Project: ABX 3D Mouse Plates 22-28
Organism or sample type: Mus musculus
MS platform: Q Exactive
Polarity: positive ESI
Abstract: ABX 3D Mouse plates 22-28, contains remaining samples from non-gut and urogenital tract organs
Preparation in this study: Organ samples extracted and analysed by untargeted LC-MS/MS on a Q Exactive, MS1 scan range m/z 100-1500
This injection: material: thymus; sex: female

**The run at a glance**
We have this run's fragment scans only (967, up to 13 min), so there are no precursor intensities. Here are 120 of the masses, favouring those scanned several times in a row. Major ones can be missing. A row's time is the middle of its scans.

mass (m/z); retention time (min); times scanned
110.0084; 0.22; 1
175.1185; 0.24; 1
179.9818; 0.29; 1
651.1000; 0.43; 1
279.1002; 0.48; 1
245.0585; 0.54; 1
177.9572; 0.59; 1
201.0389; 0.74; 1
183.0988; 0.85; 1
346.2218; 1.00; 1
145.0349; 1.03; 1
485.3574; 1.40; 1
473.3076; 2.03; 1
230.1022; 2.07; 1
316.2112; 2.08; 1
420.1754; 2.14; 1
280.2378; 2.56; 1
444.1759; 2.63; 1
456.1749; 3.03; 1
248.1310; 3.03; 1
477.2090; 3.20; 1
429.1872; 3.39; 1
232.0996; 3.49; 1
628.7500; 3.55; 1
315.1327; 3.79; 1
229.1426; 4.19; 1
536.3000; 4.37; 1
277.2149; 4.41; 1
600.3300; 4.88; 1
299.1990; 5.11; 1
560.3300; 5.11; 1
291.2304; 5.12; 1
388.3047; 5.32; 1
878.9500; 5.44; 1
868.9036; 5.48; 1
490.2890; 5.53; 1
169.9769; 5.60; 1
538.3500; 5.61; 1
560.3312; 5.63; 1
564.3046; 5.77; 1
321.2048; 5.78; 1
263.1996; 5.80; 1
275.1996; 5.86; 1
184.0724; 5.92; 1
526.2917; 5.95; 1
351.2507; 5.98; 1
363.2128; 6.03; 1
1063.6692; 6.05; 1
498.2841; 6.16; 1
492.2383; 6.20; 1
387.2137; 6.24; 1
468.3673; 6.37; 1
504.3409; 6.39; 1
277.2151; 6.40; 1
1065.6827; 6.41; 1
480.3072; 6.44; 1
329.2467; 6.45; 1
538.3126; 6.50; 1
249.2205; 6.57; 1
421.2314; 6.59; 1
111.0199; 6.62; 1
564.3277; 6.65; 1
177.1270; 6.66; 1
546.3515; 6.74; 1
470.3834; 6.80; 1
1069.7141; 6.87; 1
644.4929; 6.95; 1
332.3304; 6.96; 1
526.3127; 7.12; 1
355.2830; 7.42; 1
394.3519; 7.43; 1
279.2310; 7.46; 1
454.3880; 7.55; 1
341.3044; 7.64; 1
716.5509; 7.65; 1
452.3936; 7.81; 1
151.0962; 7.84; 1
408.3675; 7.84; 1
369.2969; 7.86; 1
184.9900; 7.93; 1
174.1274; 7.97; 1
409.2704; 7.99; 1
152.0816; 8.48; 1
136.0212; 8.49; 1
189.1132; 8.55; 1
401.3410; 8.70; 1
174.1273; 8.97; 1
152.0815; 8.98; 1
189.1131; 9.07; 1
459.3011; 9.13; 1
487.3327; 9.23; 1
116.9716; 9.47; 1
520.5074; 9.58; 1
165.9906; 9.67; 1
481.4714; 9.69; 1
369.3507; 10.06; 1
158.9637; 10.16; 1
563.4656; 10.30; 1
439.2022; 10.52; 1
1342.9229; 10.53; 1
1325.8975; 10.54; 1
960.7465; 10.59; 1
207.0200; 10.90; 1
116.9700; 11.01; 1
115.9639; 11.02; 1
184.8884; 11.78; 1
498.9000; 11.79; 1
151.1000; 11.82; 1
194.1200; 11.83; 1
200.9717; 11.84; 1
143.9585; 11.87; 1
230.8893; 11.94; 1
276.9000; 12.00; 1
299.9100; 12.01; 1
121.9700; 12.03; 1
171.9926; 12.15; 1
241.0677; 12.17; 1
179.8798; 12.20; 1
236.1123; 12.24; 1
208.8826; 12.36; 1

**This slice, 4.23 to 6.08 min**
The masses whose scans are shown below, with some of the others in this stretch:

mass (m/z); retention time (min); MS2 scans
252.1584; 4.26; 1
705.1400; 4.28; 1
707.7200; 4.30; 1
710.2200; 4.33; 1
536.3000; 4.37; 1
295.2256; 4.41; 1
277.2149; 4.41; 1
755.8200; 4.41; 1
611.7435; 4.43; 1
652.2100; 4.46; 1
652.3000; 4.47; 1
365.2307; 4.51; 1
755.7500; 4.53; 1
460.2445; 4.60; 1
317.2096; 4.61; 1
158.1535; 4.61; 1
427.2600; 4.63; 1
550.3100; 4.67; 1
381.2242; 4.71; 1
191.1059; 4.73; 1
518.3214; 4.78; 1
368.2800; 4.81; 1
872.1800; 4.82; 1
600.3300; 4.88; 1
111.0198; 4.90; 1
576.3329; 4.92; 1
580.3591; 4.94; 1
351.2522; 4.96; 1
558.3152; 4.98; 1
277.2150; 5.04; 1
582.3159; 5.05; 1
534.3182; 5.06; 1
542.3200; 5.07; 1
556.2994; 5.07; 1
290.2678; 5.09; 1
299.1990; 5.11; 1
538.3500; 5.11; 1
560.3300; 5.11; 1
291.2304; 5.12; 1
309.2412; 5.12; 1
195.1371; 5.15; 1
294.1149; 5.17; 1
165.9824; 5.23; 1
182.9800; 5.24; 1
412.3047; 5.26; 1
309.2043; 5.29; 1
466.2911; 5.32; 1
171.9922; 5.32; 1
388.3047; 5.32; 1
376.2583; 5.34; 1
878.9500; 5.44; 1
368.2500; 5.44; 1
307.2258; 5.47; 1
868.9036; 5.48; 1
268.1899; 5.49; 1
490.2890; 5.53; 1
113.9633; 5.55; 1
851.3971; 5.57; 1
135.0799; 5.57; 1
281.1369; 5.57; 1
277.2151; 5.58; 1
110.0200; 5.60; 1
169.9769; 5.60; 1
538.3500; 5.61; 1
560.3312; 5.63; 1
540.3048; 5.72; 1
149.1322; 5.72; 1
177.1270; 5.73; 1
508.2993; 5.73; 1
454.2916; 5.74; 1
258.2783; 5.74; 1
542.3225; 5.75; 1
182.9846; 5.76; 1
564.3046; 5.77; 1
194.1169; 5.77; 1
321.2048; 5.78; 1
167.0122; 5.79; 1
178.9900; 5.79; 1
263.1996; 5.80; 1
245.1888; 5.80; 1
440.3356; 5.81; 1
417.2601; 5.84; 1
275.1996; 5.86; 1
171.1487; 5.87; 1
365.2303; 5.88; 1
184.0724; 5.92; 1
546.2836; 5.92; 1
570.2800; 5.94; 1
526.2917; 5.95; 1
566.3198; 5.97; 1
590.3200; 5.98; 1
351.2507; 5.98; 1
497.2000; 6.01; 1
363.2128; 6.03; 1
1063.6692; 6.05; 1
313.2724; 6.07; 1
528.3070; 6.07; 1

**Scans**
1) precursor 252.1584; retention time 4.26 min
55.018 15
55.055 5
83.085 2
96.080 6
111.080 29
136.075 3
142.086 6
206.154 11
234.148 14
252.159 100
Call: C14H22NO3+; most likely C14H21NO3 as [M+H]+. No structure assigned.
Fragment ions: 55.018 C3H3O+; 55.055 C4H7+; 83.085 C6H11+; 96.080 C6H10N+; 111.080 C7H11O+; 136.075 C8H10NO+; 142.086 C7H12NO2+; 206.154 C13H20NO+ (loss of CH2O2); 234.148 C14H20NO2+ (loss of H2O); 252.159 C14H22NO3+ (precursor)

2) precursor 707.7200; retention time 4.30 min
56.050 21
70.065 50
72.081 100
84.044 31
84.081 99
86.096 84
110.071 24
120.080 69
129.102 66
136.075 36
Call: Small ions: 136.075 C8H10NO+, 129.102 C6H13N2O+, 120.080 C8H10N+, 110.071 C5H8N3+, 86.096 C5H12N+, 84.081 C5H10N+, 84.044 C4H6NO+, 72.081 C4H10N+, 70.065 C4H8N+, 56.050 C3H6N+. Often a marker: 136.075 (tyrosine immonium), 120.080 (phenylalanine immonium), 110.071 (histidine immonium); isomers are possible.

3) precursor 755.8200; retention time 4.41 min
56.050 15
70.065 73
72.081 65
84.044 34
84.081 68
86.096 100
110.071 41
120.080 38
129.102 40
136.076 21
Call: Small ions: 136.076 C8H10NO+, 129.102 C6H13N2O+, 120.080 C8H10N+, 110.071 C5H8N3+, 86.096 C5H12N+, 84.081 C5H10N+, 84.044 C4H6NO+, 72.081 C4H10N+, 70.065 C4H8N+, 56.050 C3H6N+. Often a marker: 136.076 (tyrosine immonium), 120.080 (phenylalanine immonium), 110.071 (histidine immonium); isomers are possible.

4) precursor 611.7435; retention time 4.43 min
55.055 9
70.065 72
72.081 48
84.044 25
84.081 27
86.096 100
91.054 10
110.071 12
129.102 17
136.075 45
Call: Small ions: 136.075 C8H10NO+, 129.102 C6H13N2O+, 110.071 C5H8N3+, 91.054 C7H7+, 86.096 C5H12N+, 84.081 C5H10N+, 84.044 C4H6NO+, 72.081 C4H10N+, 70.065 C4H8N+, 55.055 C4H7+. Often a marker: 136.075 (tyrosine immonium), 84.081 (lysine or pipecolate immonium), 84.044 (glutamate or glutamine fragment); isomers are possible.

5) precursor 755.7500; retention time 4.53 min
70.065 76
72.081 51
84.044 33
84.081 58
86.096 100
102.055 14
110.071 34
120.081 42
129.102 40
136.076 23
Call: Small ions: 136.076 C8H10NO+, 129.102 C6H13N2O+, 120.081 C8H10N+, 110.071 C5H8N3+, 102.055 C4H8NO2+, 86.096 C5H12N+, 84.081 C5H10N+, 84.044 C4H6NO+, 72.081 C4H10N+, 70.065 C4H8N+. Often a marker: 136.076 (tyrosine immonium), 120.081 (phenylalanine immonium), 110.071 (histidine immonium); isomers are possible.

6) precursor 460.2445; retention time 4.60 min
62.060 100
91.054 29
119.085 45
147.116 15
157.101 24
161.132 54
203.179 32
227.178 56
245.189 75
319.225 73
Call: Level 3: LPE 17:4 | C22H38NO7P | [M+H]+.
Fragment ions: 62.060 C2H8NO+; 91.054 C7H7+; 119.085 C9H11+; 147.116 C11H15+; 157.101 C12H13+; 161.132 C12H17+; 203.179 C15H23+; 245.189 C17H25O+; 319.225 C20H31O3+

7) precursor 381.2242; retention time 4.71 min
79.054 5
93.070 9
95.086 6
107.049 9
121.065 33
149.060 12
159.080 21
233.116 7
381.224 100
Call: Tentative composition C19H34NaO6+. Another ion of the same compound would help confirm this.
Fragment ions: 79.054 C6H7+; 93.070 C7H9+; 95.086 C7H11+; 107.049 C7H7O+; 121.065 C8H9O+; 149.060 C9H9O2+; 159.080 C11H11O+; 381.224 C19H34NaO6+ (precursor)

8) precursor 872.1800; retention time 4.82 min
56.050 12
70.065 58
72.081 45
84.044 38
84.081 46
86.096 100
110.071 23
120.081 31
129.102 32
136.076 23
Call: Small ions: 136.076 C8H10NO+, 129.102 C6H13N2O+, 120.081 C8H10N+, 110.071 C5H8N3+, 86.096 C5H12N+, 84.081 C5H10N+, 84.044 C4H6NO+, 72.081 C4H10N+, 70.065 C4H8N+, 56.050 C3H6N+. Often a marker: 136.076 (tyrosine immonium), 120.081 (phenylalanine immonium), 110.071 (histidine immonium); isomers are possible.

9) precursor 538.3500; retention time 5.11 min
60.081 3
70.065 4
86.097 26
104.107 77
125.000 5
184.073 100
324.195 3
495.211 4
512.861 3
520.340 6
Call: Lipid LPC 18:1;O (C26H52NO8P, [M+H]+); chains and positions are not fixed.
Fragment ions: 86.097 C5H12N+; 104.107 C5H14NO+; 125.000 C2H6O4P+; 184.073 C5H15NO4P+; 520.340 C26H51NO7P+ (loss of H2O)

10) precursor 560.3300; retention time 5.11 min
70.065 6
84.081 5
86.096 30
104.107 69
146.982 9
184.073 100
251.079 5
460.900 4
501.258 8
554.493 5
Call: Elutes with scan 9, and the two masses fit one molecule, C26H52NO8P, as [M+H]+ there and [M+Na]+ here. So this ion is probably C26H52NNaO8P+.
Fragment ions: 70.065 C4H8N+; 84.081 C5H10N+; 86.096 C5H12N+; 104.107 C5H14NO+; 146.982 C2H5NaO4P+; 501.258 C23H43NaO8P+ (loss of C3H9N)

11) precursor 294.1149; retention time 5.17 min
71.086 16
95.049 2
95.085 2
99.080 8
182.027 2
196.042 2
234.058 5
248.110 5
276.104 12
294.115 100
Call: Formula only (level 4): C15H19NO3S, [M+H]+.
Fragment ions: 71.086 C5H11+; 95.049 C6H7O+; 95.085 C7H11+; 99.080 C6H11O+; 182.027 C8H8NO2S+; 196.042 C9H10NO2S+ (loss of C6H10O); 234.058 C12H12NO2S+ (loss of C3H8O); 248.110 C14H18NOS+ (loss of CH2O2); 276.104 C15H18NO2S+ (loss of H2O); 294.115 C15H20NO3S+ (precursor)

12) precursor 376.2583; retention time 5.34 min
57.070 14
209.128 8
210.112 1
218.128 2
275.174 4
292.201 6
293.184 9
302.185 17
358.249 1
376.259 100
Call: Likely CC(C)(C)C(=O)Nc1cc(NC(=O)C(C)(C)C)cc(NC(=O)C(C)(C)C)c1 (C21H33N3O3, [M+H]+).
Fragment ions: 57.070 C4H9+ from *C(C)(C)C; 209.128 C11H17N2O2+; 210.112 C11H16NO3+; 218.128 C12H16N3O+; 275.174 C16H23N2O2+ from *c1cc(NC(=O)C(C)(C)C)cc(NC(=O)C(C)(C)C)c1; 292.201 C16H26N3O2+ from *Nc1cc(NC(=O)C(C)(C)C)cc(NC(=O)C(C)(C)C)c1; 302.185 C17H24N3O2+ (loss of C4H10O); 358.249 C21H32N3O2+ (loss of H2O); 376.259 C21H34N3O3+ (precursor)
Possible structures for C21H33N3O3 [M+H]+ (probability): CC(C)(C)C(=O)Nc1cc(NC(=O)C(C)(C)C)cc(NC(=O)C(C)(C)C)c1: 75%; something else: 25%

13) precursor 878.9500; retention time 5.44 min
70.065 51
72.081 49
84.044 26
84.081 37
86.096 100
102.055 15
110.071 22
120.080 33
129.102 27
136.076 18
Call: Small ions: 136.076 C8H10NO+, 129.102 C6H13N2O+, 120.080 C8H10N+, 110.071 C5H8N3+, 102.055 C4H8NO2+, 86.096 C5H12N+, 84.081 C5H10N+, 84.044 C4H6NO+, 72.081 C4H10N+, 70.065 C4H8N+. Often a marker: 136.076 (tyrosine immonium), 120.080 (phenylalanine immonium), 110.071 (histidine immonium); isomers are possible.

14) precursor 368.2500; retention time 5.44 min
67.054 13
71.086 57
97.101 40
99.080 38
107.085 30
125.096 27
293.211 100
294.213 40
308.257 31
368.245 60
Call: Tentative composition C21H35O5+. The selected precursor is its M+1 isotope peak.

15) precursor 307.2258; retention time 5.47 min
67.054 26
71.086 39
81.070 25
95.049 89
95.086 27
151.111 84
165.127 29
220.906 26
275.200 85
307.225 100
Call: Tentative composition C19H31O3+.
Fragment ions: 67.054 C5H7+; 71.086 C5H11+; 81.070 C6H9+; 95.049 C6H7O+; 95.086 C7H11+; 151.111 C10H15O+; 165.127 C11H17O+; 275.200 C18H27O2+ (loss of CH4O); 307.225 C19H31O3+ (precursor)

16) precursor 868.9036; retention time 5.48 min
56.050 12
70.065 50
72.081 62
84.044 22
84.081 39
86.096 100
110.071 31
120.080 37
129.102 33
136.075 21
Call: Small ions: 136.075 C8H10NO+, 129.102 C6H13N2O+, 120.080 C8H10N+, 110.071 C5H8N3+, 86.096 C5H12N+, 84.081 C5H10N+, 84.044 C4H6NO+, 72.081 C4H10N+, 70.065 C4H8N+, 56.050 C3H6N+. Often a marker: 136.075 (tyrosine immonium), 120.080 (phenylalanine immonium), 110.071 (histidine immonium); isomers are possible.

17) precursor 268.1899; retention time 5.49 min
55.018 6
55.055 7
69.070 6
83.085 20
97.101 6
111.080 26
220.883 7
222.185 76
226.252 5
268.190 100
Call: C15H26NO3+; most likely C15H25NO3 as [M+H]+. No structure assigned.
Fragment ions: 55.018 C3H3O+; 55.055 C4H7+; 69.070 C5H9+; 83.085 C6H11+; 97.101 C7H13+; 111.080 C7H11O+; 222.185 C14H24NO+ (loss of CH2O2); 268.190 C15H26NO3+ (precursor)

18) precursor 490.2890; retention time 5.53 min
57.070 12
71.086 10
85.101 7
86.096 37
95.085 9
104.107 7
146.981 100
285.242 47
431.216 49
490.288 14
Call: Tentatively the lipid LPC 14:0 (C22H46NO7P, [M+Na]+).
Fragment ions: 57.070 C4H9+; 71.086 C5H11+; 85.101 C6H13+; 86.096 C5H12N+; 95.085 C7H11+; 104.107 C5H14NO+; 146.981 C2H5NaO4P+; 285.242 C17H33O3+; 431.216 C19H37NaO7P+ (loss of C3H9N); 490.288 C22H46NNaO7P+ (precursor)

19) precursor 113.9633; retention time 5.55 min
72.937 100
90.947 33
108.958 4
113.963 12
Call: Likely iron adduct ion: FeC2H4NO+.

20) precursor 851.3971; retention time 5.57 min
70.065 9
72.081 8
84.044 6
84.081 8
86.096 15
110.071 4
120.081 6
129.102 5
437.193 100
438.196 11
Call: Small ions: 120.081 C8H10N+, 86.096 C5H12N+, 84.081 C5H10N+, 84.044 C4H6NO+, 72.081 C4H10N+, 70.065 C4H8N+.

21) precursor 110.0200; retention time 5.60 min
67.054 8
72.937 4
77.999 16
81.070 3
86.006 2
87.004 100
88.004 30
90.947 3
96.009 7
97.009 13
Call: Reads as inorganic or metal-containing ion.

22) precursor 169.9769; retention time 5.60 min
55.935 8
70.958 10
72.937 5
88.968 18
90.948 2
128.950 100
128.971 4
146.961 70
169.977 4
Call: Reads as inorganic or metal-containing ion.

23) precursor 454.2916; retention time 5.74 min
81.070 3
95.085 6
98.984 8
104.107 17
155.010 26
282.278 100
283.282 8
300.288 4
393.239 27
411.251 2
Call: Likely the lipid LPE 16:0 (C21H44NO7P, [M+H]+).
Fragment ions: 95.085 C7H11+; 98.984 H4O4P+; 104.107 C5H14NO+; 155.010 C3H8O5P+; 282.278 C18H36NO+; 393.239 C19H38O6P+ (loss of C2H7NO)

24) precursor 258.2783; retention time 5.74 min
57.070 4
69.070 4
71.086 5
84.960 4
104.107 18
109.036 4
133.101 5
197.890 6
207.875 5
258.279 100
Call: The ion is C16H36NO+.
Fragment ions: 57.070 C4H9+; 69.070 C5H9+; 71.086 C5H11+; 104.107 C5H14NO+; 258.279 C16H36NO+ (precursor)

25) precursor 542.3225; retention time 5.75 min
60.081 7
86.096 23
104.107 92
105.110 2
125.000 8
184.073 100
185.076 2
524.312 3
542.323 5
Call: Lipid: LPC 20:5 (C28H48NO7P, [M+H]+).
Fragment ions: 60.081 C3H10N+; 86.096 C5H12N+; 104.107 C5H14NO+; 125.000 C2H6O4P+; 184.073 C5H15NO4P+; 542.323 C28H49NO7P+ (precursor)

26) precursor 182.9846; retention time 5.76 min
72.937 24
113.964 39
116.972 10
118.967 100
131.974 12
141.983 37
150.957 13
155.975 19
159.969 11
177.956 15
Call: Reads as inorganic or metal-containing ion.

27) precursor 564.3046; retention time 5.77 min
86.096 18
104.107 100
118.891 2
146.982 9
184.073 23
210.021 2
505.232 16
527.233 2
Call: Comes out with scan 25, and the two masses fit one molecule, C28H48NO7P, as [M+H]+ there and [M+Na]+ here. Likely the lipid LPC 20:5 (C28H48NO7P, [M+Na]+).
Fragment ions: 86.096 C5H12N+; 104.107 C5H14NO+; 146.982 C2H5NaO4P+; 505.232 C25H39NaO7P+ (loss of C3H9N)

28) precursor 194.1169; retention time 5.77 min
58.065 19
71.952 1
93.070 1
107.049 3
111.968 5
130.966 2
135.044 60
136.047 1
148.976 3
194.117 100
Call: [M]+ of C11H16NO2; best candidate, uncertain: (4-carboxyphenyl)methyl-trimethylazanium, C[N+](C)(C)Cc1ccc(C(=O)O)cc1.
Fragment ions: 58.065 C3H8N+; 107.049 C7H7O+ (loss of C4H9NO); 135.044 C8H7O2+ (loss of C3H9N); 194.117 C11H16NO2+ (precursor)
Possible structures for C11H16NO2 [M]+ (probability): (4-carboxyphenyl)methyl-trimethylazanium, C[N+](C)(C)Cc1ccc(C(=O)O)cc1: 57%; (3-carboxyphenyl)methyl-trimethylazanium, C[N+](C)(C)Cc1cccc(C(=O)O)c1: 6%; something else: 37%

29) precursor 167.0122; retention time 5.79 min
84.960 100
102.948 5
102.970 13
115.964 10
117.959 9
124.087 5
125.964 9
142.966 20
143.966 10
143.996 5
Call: Reads as inorganic or metal-containing ion.

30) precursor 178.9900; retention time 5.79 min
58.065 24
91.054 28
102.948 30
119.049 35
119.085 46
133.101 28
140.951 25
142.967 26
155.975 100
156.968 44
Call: Reads as inorganic or metal-containing ion.

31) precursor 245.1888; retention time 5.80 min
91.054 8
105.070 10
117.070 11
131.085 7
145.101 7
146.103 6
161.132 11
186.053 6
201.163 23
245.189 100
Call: [M+H-H2O]+ of C17H26O2; best candidate, uncertain: 6-(4-pentylphenyl)hexanoic acid, CCCCCc1ccc(CCCCCC(=O)O)cc1.
Fragment ions: 91.054 C7H7+; 105.070 C8H9+; 117.070 C9H9+; 131.085 C10H11+; 145.101 C11H13+; 161.132 C12H17+ (loss of C5H8O); 201.163 C15H21+ (loss of C2H4O); 245.189 C17H25O+ (precursor)
Possible structures for C17H26O2 [M+H-H2O]+ (probability): 6-(4-pentylphenyl)hexanoic acid, CCCCCc1ccc(CCCCCC(=O)O)cc1: 65%; something else: 35%

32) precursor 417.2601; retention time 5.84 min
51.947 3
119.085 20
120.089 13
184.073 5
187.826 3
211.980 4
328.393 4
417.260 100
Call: Tentative composition C23H38NaO5+. This scan alone may not settle the call.

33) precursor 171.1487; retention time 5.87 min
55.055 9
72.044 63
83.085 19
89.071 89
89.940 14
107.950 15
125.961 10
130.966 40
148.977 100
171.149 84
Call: Tentative composition C9H19N2O+.
Fragment ions: 55.055 C4H7+; 72.044 C3H6NO+ (loss of C6H13N); 83.085 C6H11+ (loss of C3H8N2O); 89.071 C3H9N2O+ (loss of C6H10); 171.149 C9H19N2O+ (precursor)

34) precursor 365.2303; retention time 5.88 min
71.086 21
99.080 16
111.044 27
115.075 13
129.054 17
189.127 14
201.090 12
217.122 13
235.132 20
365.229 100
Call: Candidate ion formulas, none certain: C21H33O5+ 0.85. Under C21H33O5+: assigned ions: 235.132 C14H19O3+, 217.122 C14H17O2+, 189.127 C13H17O+, 129.054 C6H9O3+, 115.075 C6H11O2+, 111.044 C6H7O2+, 99.080 C6H11O+, 71.086 C5H11+.

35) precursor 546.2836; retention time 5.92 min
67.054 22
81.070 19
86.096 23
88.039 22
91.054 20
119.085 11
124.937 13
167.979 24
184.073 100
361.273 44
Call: Tentatively the lipid LPS 20:4 (C26H44NO9P, [M+H]+).
Fragment ions: 67.054 C5H7+; 81.070 C6H9+; 86.096 C5H12N+; 88.039 C3H6NO2+; 91.054 C7H7+; 119.085 C9H11+; 184.073 C5H15NO4P+; 361.273 C23H37O3+

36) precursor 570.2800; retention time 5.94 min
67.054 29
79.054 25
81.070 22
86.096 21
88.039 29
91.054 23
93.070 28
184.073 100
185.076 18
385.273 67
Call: Tentatively the lipid LPS 22:6 (C28H44NO9P, [M+H]+).
Fragment ions: 67.054 C5H7+; 79.054 C6H7+; 81.070 C6H9+; 86.096 C5H12N+; 88.039 C3H6NO2+; 91.054 C7H7+; 93.070 C7H9+; 184.073 C5H15NO4P+; 385.273 C25H37O3+

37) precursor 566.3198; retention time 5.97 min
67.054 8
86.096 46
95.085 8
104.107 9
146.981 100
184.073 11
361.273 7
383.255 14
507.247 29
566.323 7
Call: C28H50NNaO7P+; most likely C28H50NO7P as [M+Na]+. No structure assigned.
Fragment ions: 67.054 C5H7+; 86.096 C5H12N+; 95.085 C7H11+; 104.107 C5H14NO+; 146.981 C2H5NaO4P+; 361.273 C23H37O3+; 507.247 C25H41NaO7P+ (loss of C3H9N); 566.323 C28H50NNaO7P+ (precursor)

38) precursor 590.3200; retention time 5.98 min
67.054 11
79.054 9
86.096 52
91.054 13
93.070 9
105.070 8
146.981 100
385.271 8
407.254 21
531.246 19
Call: Tentatively the lipid LPC 22:6 (C30H50NO7P, [M+Na]+).
Fragment ions: 67.054 C5H7+; 79.054 C6H7+; 86.096 C5H12N+; 91.054 C7H7+; 93.070 C7H9+; 105.070 C8H9+; 146.981 C2H5NaO4P+; 531.246 C27H41NaO7P+ (loss of C3H9N)

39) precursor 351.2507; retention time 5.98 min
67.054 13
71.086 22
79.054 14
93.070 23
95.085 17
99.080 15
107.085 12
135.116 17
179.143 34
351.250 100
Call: Candidate ion formulas, none certain: C21H35O4+ 0.53. The first would be C21H34O4 as [M+H]+. Under C21H35O4+: fragments: 179.143 C12H19O+, 135.116 C10H15+, 107.085 C8H11+, 99.080 C6H11O+, 95.085 C7H11+, 93.070 C7H9+, 79.054 C6H7+, 71.086 C5H11+, 67.054 C5H7+.

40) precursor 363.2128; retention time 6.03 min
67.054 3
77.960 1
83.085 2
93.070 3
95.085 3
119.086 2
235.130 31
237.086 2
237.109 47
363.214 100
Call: C19H32NaO5+; most likely C19H32O5 as [M+Na]+. No structure assigned.
Fragment ions: 67.054 C5H7+; 93.070 C7H9+; 95.085 C7H11+; 119.086 C9H11+; 235.130 C12H20NaO3+; 237.109 C11H18NaO4+; 363.214 C19H32NaO5+ (precursor)

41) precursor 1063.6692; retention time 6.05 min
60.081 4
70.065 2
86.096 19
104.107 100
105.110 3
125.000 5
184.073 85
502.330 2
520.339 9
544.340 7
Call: Small ions: 104.107 C5H14NO+, 86.096 C5H12N+. Often a marker: 104.107 (choline); isomers are possible.

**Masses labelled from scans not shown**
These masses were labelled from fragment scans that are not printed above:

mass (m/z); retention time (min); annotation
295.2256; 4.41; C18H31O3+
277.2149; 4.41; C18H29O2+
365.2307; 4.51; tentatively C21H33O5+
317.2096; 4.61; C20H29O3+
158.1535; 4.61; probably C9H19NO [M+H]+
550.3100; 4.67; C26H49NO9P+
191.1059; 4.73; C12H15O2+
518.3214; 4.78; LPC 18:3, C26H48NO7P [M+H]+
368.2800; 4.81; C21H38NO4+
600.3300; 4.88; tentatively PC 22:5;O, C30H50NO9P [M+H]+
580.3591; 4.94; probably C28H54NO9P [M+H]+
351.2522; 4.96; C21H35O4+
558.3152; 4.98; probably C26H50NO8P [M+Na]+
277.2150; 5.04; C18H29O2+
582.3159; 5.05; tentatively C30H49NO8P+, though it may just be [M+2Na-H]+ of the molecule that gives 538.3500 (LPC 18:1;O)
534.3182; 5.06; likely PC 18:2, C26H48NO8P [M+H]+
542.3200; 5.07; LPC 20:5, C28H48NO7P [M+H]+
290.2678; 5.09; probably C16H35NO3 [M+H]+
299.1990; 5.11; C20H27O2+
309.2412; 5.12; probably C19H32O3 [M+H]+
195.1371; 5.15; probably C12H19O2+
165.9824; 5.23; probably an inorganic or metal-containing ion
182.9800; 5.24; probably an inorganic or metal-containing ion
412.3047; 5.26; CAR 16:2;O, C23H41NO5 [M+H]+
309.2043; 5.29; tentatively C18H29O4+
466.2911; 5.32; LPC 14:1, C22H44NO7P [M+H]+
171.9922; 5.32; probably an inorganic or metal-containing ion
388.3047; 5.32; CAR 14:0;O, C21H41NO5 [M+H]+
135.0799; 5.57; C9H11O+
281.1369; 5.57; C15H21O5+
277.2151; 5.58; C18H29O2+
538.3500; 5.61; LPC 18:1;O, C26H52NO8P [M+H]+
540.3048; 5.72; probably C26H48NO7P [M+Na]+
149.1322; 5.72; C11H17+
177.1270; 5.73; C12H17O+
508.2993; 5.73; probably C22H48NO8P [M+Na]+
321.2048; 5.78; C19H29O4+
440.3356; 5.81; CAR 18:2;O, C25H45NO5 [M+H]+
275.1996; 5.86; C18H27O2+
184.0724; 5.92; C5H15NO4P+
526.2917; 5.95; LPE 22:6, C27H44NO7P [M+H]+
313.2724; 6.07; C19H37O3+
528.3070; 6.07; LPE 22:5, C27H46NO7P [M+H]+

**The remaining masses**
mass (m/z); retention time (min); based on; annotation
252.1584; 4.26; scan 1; probably C14H21NO3 [M+H]+
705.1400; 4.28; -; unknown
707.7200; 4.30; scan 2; unknown
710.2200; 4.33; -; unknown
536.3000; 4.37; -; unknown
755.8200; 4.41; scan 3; unknown
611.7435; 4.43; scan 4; unknown
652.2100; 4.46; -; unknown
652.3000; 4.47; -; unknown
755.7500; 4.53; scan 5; unknown
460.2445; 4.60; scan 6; LPE 17:4, C22H38NO7P [M+H]+
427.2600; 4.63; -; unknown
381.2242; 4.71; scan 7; tentatively C19H34NaO6+
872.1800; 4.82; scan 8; unknown
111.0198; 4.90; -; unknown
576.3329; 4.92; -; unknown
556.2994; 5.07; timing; probably [M+Na]+ of the molecule that gives 534.3182 (likely PC 18:2)
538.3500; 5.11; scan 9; LPC 18:1;O, C26H52NO8P [M+H]+
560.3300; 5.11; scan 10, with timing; probably [M+Na]+ of the molecule that gives 538.3500 (LPC 18:1;O)
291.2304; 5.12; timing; probably [M+H-H2O]+ of the molecule that gives 309.2412 (C19H32O3)
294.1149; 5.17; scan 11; probably C15H19NO3S [M+H]+
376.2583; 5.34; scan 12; likely CC(C)(C)C(=O)Nc1cc(NC(=O)C(C)(C)C)cc(NC(=O)C(C)(C)C)c1, C21H33N3O3 [M+H]+, usually a lab contaminant
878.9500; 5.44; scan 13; unknown
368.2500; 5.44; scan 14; perhaps an isotope peak of C21H35O5+
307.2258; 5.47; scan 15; tentatively C19H31O3+
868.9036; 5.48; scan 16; unknown
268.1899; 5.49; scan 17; probably C15H25NO3 [M+H]+
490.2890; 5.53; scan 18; tentatively LPC 14:0, C22H46NO7P [M+Na]+
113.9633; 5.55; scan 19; probably an iron adduct ion
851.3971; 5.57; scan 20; unknown
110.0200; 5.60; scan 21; probably an inorganic or metal-containing ion
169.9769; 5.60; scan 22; probably an inorganic or metal-containing ion
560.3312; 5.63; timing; probably [M+Na]+ of the molecule that gives 538.3500 (LPC 18:1;O)
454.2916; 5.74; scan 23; likely LPE 16:0, C21H44NO7P [M+H]+
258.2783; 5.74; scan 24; C16H36NO+
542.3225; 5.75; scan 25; LPC 20:5, C28H48NO7P [M+H]+
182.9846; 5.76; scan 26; probably an inorganic or metal-containing ion
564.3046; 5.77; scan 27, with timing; probably [M+Na]+ of the molecule that gives 542.3225 (LPC 20:5)
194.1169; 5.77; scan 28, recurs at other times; tentatively (4-carboxyphenyl)methyl-trimethylazanium, C11H16NO2 [M]+, usually a lab contaminant (perhaps background, or a peak's tail)
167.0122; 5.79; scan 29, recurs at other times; probably an inorganic or metal-containing ion (perhaps background, or a peak's tail)
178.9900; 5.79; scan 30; probably an inorganic or metal-containing ion
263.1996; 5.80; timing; probably [M+H]+ of the molecule that gives 245.1888 (tentatively 6-(4-pentylphenyl)hexanoic acid)
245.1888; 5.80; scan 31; tentatively 6-(4-pentylphenyl)hexanoic acid, C17H26O2 [M+H-H2O]+
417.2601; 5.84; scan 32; tentatively C23H38NaO5+
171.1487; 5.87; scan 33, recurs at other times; tentatively C9H19N2O+ (perhaps background, or a peak's tail)
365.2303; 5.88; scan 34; unknown
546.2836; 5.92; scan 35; tentatively LPS 20:4, C26H44NO9P [M+H]+
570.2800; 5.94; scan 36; tentatively LPS 22:6, C28H44NO9P [M+H]+
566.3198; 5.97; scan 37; probably C28H50NO7P [M+Na]+
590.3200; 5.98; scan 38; tentatively LPC 22:6, C30H50NO7P [M+Na]+
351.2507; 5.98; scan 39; unknown
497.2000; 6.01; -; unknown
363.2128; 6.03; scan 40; probably C19H32O5 [M+Na]+
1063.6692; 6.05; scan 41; unknown

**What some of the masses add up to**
- At 5.06 min, 2 masses probably come from one molecule, likely PC 18:2 (C26H48NO8P): 534.3182 [M+H]+ and 556.2994 [M+Na]+.
- At 5.11 min, 2 masses probably come from one molecule, LPC 18:1;O (C26H52NO8P): 538.3500 [M+H]+ and 560.3300 [M+Na]+.
- At 5.12 min, 2 masses probably come from one molecule, C19H32O3: 309.2412 [M+H]+ and 291.2304 [M+H-H2O]+.
- At 5.61 min, 2 masses probably come from one molecule, LPC 18:1;O (C26H52NO8P): 538.3500 [M+H]+ and 560.3312 [M+Na]+.
- At 5.75 min, 2 masses probably come from one molecule, LPC 20:5 (C28H48NO7P): 542.3225 [M+H]+ and 564.3046 [M+Na]+.
- At 5.80 min, 2 masses probably come from one molecule, tentatively 6-(4-pentylphenyl)hexanoic acid (C17H26O2): 245.1888 [M+H-H2O]+ and 263.1996 [M+H]+.